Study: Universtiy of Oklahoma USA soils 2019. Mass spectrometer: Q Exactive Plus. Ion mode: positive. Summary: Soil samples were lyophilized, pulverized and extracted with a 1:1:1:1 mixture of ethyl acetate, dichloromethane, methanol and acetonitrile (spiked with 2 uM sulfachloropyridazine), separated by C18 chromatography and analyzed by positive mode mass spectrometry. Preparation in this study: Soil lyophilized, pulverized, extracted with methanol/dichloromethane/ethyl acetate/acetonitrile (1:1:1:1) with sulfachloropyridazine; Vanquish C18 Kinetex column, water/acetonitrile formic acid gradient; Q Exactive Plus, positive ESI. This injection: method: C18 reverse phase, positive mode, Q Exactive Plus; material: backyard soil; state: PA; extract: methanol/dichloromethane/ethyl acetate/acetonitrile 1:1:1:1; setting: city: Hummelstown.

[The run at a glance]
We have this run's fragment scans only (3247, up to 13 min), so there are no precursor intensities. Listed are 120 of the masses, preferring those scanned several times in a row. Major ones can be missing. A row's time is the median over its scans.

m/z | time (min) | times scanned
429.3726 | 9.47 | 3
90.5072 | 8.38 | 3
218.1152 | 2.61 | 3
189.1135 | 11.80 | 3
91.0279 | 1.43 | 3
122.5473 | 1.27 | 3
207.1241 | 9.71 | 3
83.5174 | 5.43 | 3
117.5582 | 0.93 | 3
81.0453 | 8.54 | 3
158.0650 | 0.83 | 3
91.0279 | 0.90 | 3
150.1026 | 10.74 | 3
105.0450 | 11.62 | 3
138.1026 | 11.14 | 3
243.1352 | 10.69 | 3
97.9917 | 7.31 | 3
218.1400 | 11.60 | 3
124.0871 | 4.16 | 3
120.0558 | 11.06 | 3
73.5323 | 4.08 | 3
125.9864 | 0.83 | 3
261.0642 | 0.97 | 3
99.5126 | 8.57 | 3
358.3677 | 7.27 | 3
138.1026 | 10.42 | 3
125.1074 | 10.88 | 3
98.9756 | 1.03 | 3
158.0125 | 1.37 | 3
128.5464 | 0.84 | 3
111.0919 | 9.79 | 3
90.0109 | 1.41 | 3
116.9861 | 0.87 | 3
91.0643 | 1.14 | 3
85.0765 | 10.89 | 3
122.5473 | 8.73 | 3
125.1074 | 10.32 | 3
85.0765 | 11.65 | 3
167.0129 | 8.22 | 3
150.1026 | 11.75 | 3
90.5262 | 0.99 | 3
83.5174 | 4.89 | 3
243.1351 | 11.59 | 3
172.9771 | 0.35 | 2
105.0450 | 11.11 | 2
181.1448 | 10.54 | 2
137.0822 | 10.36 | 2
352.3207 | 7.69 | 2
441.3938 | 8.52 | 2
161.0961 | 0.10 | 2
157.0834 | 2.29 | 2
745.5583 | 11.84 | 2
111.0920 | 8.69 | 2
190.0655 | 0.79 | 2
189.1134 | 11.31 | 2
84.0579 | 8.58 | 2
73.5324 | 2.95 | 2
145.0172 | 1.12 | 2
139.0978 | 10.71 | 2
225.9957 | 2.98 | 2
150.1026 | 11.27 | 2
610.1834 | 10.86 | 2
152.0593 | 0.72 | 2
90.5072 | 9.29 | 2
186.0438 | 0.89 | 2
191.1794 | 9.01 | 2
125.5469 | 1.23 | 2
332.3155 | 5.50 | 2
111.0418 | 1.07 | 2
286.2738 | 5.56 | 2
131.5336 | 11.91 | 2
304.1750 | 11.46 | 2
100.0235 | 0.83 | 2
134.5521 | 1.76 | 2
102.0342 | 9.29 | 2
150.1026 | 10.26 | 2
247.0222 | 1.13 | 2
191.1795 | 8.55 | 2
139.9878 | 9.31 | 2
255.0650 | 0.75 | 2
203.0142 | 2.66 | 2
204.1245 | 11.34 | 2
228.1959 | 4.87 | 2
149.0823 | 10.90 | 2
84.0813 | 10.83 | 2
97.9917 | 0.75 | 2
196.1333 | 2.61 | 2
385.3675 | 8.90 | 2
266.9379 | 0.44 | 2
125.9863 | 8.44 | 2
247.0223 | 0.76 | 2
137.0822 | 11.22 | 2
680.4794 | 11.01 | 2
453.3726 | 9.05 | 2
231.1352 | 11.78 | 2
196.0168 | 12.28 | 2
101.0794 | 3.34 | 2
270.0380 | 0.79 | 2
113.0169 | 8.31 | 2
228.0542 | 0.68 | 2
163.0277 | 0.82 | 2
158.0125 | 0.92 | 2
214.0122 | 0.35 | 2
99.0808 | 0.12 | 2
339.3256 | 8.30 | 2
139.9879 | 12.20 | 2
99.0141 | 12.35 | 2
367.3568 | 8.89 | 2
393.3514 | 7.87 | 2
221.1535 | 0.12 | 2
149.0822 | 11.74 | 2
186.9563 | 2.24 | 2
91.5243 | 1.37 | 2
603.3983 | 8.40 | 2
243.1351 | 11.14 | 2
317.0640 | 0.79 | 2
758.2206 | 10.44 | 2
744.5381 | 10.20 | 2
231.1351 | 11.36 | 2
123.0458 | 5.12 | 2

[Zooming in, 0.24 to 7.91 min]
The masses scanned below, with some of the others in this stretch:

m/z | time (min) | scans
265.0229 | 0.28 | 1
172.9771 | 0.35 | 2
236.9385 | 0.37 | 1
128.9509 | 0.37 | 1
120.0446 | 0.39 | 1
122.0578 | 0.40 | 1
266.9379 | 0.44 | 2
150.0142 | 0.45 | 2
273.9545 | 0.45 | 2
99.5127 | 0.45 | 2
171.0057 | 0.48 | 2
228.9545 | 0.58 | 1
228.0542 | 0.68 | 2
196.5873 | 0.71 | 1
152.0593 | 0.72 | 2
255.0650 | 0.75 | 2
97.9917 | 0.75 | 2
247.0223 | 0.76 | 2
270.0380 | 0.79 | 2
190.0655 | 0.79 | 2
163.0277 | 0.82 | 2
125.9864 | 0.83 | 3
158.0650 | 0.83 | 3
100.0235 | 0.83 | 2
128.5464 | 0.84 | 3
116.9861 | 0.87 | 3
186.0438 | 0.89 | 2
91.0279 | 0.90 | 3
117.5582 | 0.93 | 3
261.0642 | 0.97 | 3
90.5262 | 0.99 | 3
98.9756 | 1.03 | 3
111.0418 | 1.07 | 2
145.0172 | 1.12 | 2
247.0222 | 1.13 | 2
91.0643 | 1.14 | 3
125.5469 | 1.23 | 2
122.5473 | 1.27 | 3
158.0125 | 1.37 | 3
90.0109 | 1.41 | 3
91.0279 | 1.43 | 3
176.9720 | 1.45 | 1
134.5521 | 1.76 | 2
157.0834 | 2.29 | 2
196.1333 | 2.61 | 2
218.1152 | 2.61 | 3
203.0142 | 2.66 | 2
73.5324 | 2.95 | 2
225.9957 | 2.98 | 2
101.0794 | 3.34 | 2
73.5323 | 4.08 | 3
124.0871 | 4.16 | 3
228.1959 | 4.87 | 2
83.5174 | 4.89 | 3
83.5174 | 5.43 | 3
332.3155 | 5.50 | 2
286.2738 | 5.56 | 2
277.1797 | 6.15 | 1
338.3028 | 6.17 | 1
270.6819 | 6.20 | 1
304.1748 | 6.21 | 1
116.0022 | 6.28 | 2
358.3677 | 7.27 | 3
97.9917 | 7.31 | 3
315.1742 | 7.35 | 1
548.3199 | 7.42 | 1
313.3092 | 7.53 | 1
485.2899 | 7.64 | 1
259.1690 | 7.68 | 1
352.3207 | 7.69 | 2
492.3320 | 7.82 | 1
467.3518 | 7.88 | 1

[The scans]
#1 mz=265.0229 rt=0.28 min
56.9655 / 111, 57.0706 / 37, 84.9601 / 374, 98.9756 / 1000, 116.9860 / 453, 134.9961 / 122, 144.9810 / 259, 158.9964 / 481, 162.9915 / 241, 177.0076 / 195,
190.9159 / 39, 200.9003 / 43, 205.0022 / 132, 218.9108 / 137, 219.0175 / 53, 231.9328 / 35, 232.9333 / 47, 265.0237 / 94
Probably not a sample metabolite as such: calcium adduct ion, CaC7H13O8+.

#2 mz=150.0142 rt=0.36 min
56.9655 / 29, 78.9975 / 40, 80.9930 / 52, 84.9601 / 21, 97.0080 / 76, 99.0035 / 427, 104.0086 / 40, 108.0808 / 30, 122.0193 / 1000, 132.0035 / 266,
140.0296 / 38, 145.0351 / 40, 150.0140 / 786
Losses from the precursor: H2O to 132.0035, CO to 122.0193. Formula: undetermined. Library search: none.

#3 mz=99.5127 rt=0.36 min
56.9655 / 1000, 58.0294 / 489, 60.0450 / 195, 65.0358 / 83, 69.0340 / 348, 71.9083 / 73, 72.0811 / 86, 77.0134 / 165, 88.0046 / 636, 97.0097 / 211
Formula: undetermined. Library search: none.

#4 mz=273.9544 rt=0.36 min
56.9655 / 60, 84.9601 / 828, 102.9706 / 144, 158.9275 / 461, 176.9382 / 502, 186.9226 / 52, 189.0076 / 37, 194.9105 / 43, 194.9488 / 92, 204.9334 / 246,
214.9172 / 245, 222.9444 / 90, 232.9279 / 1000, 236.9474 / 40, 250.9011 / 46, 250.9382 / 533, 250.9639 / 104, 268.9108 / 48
Likely inorganic or metal-containing ion.

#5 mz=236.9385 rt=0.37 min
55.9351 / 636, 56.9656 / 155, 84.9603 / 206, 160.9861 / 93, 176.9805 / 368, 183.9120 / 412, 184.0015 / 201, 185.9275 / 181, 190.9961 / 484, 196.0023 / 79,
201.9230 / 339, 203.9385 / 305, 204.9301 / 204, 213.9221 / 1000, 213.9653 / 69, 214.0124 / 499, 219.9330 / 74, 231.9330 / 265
Likely inorganic or metal-containing ion.

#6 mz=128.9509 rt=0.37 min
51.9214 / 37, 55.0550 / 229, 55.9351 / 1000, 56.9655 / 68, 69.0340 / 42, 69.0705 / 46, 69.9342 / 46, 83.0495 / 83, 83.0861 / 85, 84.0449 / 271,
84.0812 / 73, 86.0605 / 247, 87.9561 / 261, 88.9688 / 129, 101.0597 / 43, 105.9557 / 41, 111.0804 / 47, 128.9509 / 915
Likely inorganic or metal-containing ion.

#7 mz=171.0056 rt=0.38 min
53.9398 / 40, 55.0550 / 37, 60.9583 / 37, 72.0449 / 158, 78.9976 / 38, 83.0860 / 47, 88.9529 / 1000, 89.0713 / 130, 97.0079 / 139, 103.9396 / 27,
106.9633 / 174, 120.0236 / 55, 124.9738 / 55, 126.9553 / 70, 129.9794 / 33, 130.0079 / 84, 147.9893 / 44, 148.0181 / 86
Formula: undetermined. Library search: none.

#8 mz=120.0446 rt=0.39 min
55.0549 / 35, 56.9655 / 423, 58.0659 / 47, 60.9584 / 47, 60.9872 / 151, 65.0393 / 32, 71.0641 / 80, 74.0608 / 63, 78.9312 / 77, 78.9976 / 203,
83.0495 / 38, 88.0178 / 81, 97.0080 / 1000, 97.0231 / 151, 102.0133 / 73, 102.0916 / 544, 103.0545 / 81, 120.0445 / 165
Ion formula probably C7H6NO+. This spectrum alone may not be enough to confirm it.

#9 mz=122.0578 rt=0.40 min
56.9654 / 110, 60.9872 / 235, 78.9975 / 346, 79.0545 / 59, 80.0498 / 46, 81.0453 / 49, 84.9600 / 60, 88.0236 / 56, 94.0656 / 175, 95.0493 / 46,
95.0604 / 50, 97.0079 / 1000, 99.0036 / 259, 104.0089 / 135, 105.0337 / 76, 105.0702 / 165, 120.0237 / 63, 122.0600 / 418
Ion formula probably C5H9NNaO+. Another ion of the same compound would help confirm this.

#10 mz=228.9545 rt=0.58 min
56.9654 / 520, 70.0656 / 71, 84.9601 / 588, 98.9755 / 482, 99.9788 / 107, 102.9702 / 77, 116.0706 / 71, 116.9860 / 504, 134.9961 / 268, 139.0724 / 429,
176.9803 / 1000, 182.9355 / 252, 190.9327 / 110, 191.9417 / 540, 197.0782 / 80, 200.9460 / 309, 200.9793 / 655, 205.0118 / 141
Likely inorganic or metal-containing ion.

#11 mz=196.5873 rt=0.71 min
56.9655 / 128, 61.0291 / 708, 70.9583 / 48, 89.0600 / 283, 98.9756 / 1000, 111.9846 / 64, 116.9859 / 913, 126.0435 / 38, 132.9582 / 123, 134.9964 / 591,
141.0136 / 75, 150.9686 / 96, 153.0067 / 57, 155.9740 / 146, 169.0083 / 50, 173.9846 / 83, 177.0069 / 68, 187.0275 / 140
Formula: undetermined. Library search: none.

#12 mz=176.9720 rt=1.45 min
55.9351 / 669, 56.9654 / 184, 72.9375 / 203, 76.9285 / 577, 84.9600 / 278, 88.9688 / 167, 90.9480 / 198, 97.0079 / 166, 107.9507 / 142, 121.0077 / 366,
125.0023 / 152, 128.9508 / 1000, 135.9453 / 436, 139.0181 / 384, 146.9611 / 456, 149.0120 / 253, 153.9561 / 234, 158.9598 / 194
Likely inorganic or metal-containing ion.

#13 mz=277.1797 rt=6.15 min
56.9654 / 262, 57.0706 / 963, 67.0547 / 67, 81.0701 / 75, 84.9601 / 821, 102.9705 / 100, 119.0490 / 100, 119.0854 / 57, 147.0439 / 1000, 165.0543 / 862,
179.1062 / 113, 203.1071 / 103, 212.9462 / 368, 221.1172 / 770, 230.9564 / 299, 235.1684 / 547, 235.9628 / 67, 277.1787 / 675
[M+H]+ of C17H24O3; best candidate, uncertain: 3,5-Di-tert-butyl-4-hydroxycinnamic acid, (E)-, CC(C)(C)c1cc(C=CC(=O)O)cc(C(C)(C)C)c1O.
Peak assignments: 57.0706: C4H9+ | 67.0547: C5H7+ | 81.0701: C6H9+ | 119.0490: C8H7O+ | 119.0854: C9H11+ | 147.0439: C9H7O2+ | 165.0543: C9H9O3+ | 179.1062: C11H15O2+ | 203.1071: C13H15O2+ | 221.1172: C13H17O3+ | 277.1787: precursor
Ranked candidates for C17H24O3 [M+H]+: 3,5-Di-tert-butyl-4-hydroxycinnamic acid, (E)-, CC(C)(C)c1cc(C=CC(=O)O)cc(C(C)(C)C)c1O, p=0.64 | other, p=0.36

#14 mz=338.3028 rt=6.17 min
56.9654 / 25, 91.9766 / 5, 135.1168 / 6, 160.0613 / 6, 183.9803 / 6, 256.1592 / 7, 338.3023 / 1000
Ion formula probably C19H41NNaO2+. Another ion of the same compound would help confirm this.

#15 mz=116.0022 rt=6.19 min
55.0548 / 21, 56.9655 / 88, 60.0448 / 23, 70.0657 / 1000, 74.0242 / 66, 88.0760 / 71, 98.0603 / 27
Formula: undetermined. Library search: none.

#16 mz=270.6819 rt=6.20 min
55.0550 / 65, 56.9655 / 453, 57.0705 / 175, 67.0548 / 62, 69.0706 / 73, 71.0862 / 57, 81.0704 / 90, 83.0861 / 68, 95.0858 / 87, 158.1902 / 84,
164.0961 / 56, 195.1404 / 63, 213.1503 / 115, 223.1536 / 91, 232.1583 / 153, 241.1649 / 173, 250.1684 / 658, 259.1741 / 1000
Low-mass fragments fit 69.0706 C5H9+, 67.0548 C5H7+, 57.0705 C4H9+. Formula: undetermined. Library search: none.

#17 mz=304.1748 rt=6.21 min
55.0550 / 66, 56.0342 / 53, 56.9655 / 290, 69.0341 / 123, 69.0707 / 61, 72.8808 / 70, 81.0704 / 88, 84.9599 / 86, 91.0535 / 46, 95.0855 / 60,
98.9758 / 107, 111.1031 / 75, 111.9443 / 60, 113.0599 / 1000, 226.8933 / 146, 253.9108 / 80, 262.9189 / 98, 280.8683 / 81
[M+NH4]+ of C14H22O6; best candidate, uncertain: C=C(C)C(=O)OCCOCCOCCOC(=O)C(=C)C.
Peak assignments: 55.0550: C4H7+ | 69.0341: C4H5O+ | 69.0707: C5H9+ | 81.0704: C6H9+ | 91.0535: C7H7+ | 95.0855: C7H11+ | 113.0599: C6H9O2+

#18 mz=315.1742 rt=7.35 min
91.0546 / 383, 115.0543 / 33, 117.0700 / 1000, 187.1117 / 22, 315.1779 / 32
Ion formula C23H23O+; adduct and structure open.
Peak assignments: 91.0546: C7H7+ | 117.0700: C9H9+ | 315.1779: precursor

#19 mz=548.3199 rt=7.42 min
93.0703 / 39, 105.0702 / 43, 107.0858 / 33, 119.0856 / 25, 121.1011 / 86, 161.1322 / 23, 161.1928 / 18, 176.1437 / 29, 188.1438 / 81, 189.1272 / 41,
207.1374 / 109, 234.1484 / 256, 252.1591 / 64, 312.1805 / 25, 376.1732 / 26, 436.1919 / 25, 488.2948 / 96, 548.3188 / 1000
Likely formula C28H47NO8 ([M+Na]+, ion C28H47NNaO8+).
Peak assignments: 93.0703: C7H9+ | 105.0702: C8H9+ | 107.0858: C8H11+ | 119.0856: C9H11+ | 121.1011: C9H13+ | 161.1322: C12H17+ | 176.1437: C12H18N+ | 188.1438: C13H18N+ | 189.1272: C13H17O+ | 207.1374: C13H19O2+ | 234.1484: C14H20NO2+ | 252.1591: C14H22NO3+ | 312.1805: C16H26NO5+ | 376.1732: C18H27NNaO6+ | 548.3188: precursor

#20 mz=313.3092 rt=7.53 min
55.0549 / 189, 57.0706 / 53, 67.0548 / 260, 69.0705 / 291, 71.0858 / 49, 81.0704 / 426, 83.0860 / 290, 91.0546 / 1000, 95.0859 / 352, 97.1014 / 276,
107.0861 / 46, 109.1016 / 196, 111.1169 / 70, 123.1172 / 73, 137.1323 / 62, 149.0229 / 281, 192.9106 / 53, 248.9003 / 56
Likely formula C20H40O2 ([M+H]+, ion C20H41O2+).
Peak assignments: 55.0549: C4H7+ | 57.0706: C4H9+ | 67.0548: C5H7+ | 69.0705: C5H9+ | 71.0858: C5H11+ | 81.0704: C6H9+ | 83.0860: C6H11+ | 95.0859: C7H11+ | 97.1014: C7H13+ | 107.0861: C8H11+ | 109.1016: C8H13+ | 111.1169: C8H15+ | 123.1172: C9H15+ | 137.1323: C10H17+
Ranked candidates for C20H40O2 [M+H]+: eicosanoate, CCCCCCCCCCCCCCCCCCCC(=O)O, p=0.11 | [3-methyl-3-(4,8,12-trimethyltridecyl)oxiran-2-yl]methanol, CC(C)CCCC(C)CCCC(C)CCCC1(C)OC1CO, p=0.06 | 3,7,11,15-tetramethylhexadec-2-ene-1,2-diol, CC(CCCC(C)CCCC(C)CCCC(C)C)=C(O)CO, p=0.04 | 1-hydroxyicosan-3-one, CCCCCCCCCCCCCCCCCC(=O)CCO, p=0.03 | other, p=0.76

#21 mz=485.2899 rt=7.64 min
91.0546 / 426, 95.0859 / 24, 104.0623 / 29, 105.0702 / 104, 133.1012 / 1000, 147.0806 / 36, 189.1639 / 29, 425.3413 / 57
Ion formula C29H41O6+; adduct and structure open. Likely class: Benzene and substituted derivatives.
Peak assignments: 91.0546: C7H7+ | 105.0702: C8H9+ | 133.1012: C10H13+

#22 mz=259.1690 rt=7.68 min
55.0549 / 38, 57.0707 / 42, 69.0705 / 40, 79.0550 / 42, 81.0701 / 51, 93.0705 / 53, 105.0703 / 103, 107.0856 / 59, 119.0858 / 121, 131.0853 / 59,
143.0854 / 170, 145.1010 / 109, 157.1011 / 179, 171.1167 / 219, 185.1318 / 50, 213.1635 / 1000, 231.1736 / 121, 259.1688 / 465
Ion formula C17H23O2+; adduct and structure open.
Peak assignments: 57.0707: C4H9+ | 69.0705: C5H9+ | 79.0550: C6H7+ | 81.0701: C6H9+ | 93.0705: C7H9+ | 105.0703: C8H9+ | 107.0856: C8H11+ | 119.0858: C9H11+ | 131.0853: C10H11+ | 143.0854: C11H11+ | 145.1010: C11H13+ | 157.1011: C12H13+ | 171.1167: C13H15+ | 213.1635: C16H21+ | 259.1688: precursor

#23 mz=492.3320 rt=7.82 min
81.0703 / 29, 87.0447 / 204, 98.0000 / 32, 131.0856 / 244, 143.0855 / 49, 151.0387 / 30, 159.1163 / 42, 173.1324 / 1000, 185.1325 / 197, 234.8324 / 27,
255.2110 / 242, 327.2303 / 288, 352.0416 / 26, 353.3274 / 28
Likely formula C28H42O6 ([M+NH4]+, ion C28H46NO6+). Likely class: Prenol lipids.
Peak assignments: 87.0447: C4H7O2+ | 131.0856: C10H11+ | 143.0855: C11H11+ | 159.1163: C12H15+ | 173.1324: C13H17+ | 185.1325: C14H17+ | 255.2110: C19H27+
Ranked candidates for C28H42O6 [M+NH4]+: CC(=O)OCCOCCOCCOC(=O)C1(C)CCCC2(C)c3ccc(C(C)C)cc3CCC12 (in silico), p=0.21 | other, p=0.79

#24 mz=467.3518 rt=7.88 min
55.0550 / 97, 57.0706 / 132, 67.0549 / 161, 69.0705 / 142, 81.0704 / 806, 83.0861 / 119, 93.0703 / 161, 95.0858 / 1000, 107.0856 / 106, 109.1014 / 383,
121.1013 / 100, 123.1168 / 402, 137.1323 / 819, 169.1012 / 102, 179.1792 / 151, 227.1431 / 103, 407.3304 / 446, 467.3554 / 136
Level 3: related to the [M+H-H2O]+ ion of Betulinic Acid, C=C(C)C1CCC2(C(=O)O)CCC3(C)C(CCC4C5(C)CCC(O)C(C)(C)C5CCC43C)C12, with +CO (+27.9949 Da). Ion formula C31H47O3+. Treat the relationship as a lead only.
Peak assignments: 55.0550: C4H7+ | 57.0706: C4H9+ | 67.0549: C5H7+ | 69.0705: C5H9+ | 81.0704: C6H9+ | 83.0861: C6H11+ | 93.0703: C7H9+ | 95.0858: C7H11+ | 107.0856: C8H11+ | 109.1014: C8H13+ | 121.1013: C9H13+ | 123.1168: C9H15+ | 137.1323: C10H17+ | 179.1792: C13H23+ | 227.1431: C16H19O+ | 467.3554: precursor

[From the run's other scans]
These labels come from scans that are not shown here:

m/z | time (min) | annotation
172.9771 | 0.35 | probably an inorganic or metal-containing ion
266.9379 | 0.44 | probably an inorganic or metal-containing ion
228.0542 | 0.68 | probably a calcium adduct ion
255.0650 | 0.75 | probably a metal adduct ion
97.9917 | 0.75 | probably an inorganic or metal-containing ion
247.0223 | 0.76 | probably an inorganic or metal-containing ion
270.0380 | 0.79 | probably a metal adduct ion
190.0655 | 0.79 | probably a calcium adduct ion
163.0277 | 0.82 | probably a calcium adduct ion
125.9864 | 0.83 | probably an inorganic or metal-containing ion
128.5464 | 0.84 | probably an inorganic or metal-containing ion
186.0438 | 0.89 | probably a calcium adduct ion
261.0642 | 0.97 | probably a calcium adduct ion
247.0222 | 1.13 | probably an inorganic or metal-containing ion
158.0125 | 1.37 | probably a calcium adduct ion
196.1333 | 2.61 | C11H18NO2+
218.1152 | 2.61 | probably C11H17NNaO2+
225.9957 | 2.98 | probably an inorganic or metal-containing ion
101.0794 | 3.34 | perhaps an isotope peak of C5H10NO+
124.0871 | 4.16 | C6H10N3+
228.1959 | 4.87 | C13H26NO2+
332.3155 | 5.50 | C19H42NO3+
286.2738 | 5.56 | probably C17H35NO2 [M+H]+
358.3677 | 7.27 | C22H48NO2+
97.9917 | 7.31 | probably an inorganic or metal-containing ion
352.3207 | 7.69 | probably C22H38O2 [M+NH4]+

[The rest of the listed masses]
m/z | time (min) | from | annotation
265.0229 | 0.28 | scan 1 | probably a calcium adduct ion
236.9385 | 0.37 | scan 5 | probably an inorganic or metal-containing ion
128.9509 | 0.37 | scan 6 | probably an inorganic or metal-containing ion
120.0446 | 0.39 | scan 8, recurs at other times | tentatively C7H6NO+ (perhaps background, or a peak's tail)
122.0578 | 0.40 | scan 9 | tentatively C5H9NNaO+
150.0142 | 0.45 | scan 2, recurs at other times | unassigned (perhaps background, or a peak's tail)
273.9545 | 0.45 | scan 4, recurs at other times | probably an inorganic or metal-containing ion (perhaps background, or a peak's tail)
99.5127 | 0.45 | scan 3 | unassigned
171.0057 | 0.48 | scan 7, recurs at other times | unassigned (perhaps background, or a peak's tail)
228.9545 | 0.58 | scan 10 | probably an inorganic or metal-containing ion
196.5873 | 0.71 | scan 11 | unassigned
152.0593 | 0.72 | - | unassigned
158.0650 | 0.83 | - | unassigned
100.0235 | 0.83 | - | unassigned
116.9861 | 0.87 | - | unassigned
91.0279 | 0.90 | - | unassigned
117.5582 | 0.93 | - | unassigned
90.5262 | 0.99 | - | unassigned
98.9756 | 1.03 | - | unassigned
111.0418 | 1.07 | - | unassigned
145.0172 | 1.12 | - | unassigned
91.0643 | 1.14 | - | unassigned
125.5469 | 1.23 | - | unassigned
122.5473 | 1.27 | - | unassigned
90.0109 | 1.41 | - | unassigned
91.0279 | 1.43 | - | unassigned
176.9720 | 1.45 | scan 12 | probably an inorganic or metal-containing ion
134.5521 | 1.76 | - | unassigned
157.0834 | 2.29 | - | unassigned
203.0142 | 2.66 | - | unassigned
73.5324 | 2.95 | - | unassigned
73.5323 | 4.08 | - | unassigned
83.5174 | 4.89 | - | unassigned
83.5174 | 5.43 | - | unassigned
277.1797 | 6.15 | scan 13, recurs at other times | tentatively 3,5-Di-tert-butyl-4-hydroxycinnamic acid, (E)-, C17H24O3 [M+H]+, usually a lab contaminant (perhaps background, or a peak's tail)
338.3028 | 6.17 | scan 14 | tentatively C19H41NNaO2+
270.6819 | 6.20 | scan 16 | unassigned
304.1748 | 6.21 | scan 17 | tentatively C=C(C)C(=O)OCCOCCOCCOC(=O)C(=C)C, C14H22O6 [M+NH4]+, usually a lab contaminant
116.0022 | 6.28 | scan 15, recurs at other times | unassigned (perhaps background, or a peak's tail)
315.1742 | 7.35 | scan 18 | C23H23O+
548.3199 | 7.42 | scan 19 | probably C28H47NO8 [M+Na]+
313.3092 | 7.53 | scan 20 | probably C20H40O2 [M+H]+
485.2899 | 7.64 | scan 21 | C29H41O6+
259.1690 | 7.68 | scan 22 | C17H23O2+
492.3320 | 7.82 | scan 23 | probably C28H42O6 [M+NH4]+
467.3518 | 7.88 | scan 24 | C31H47O3+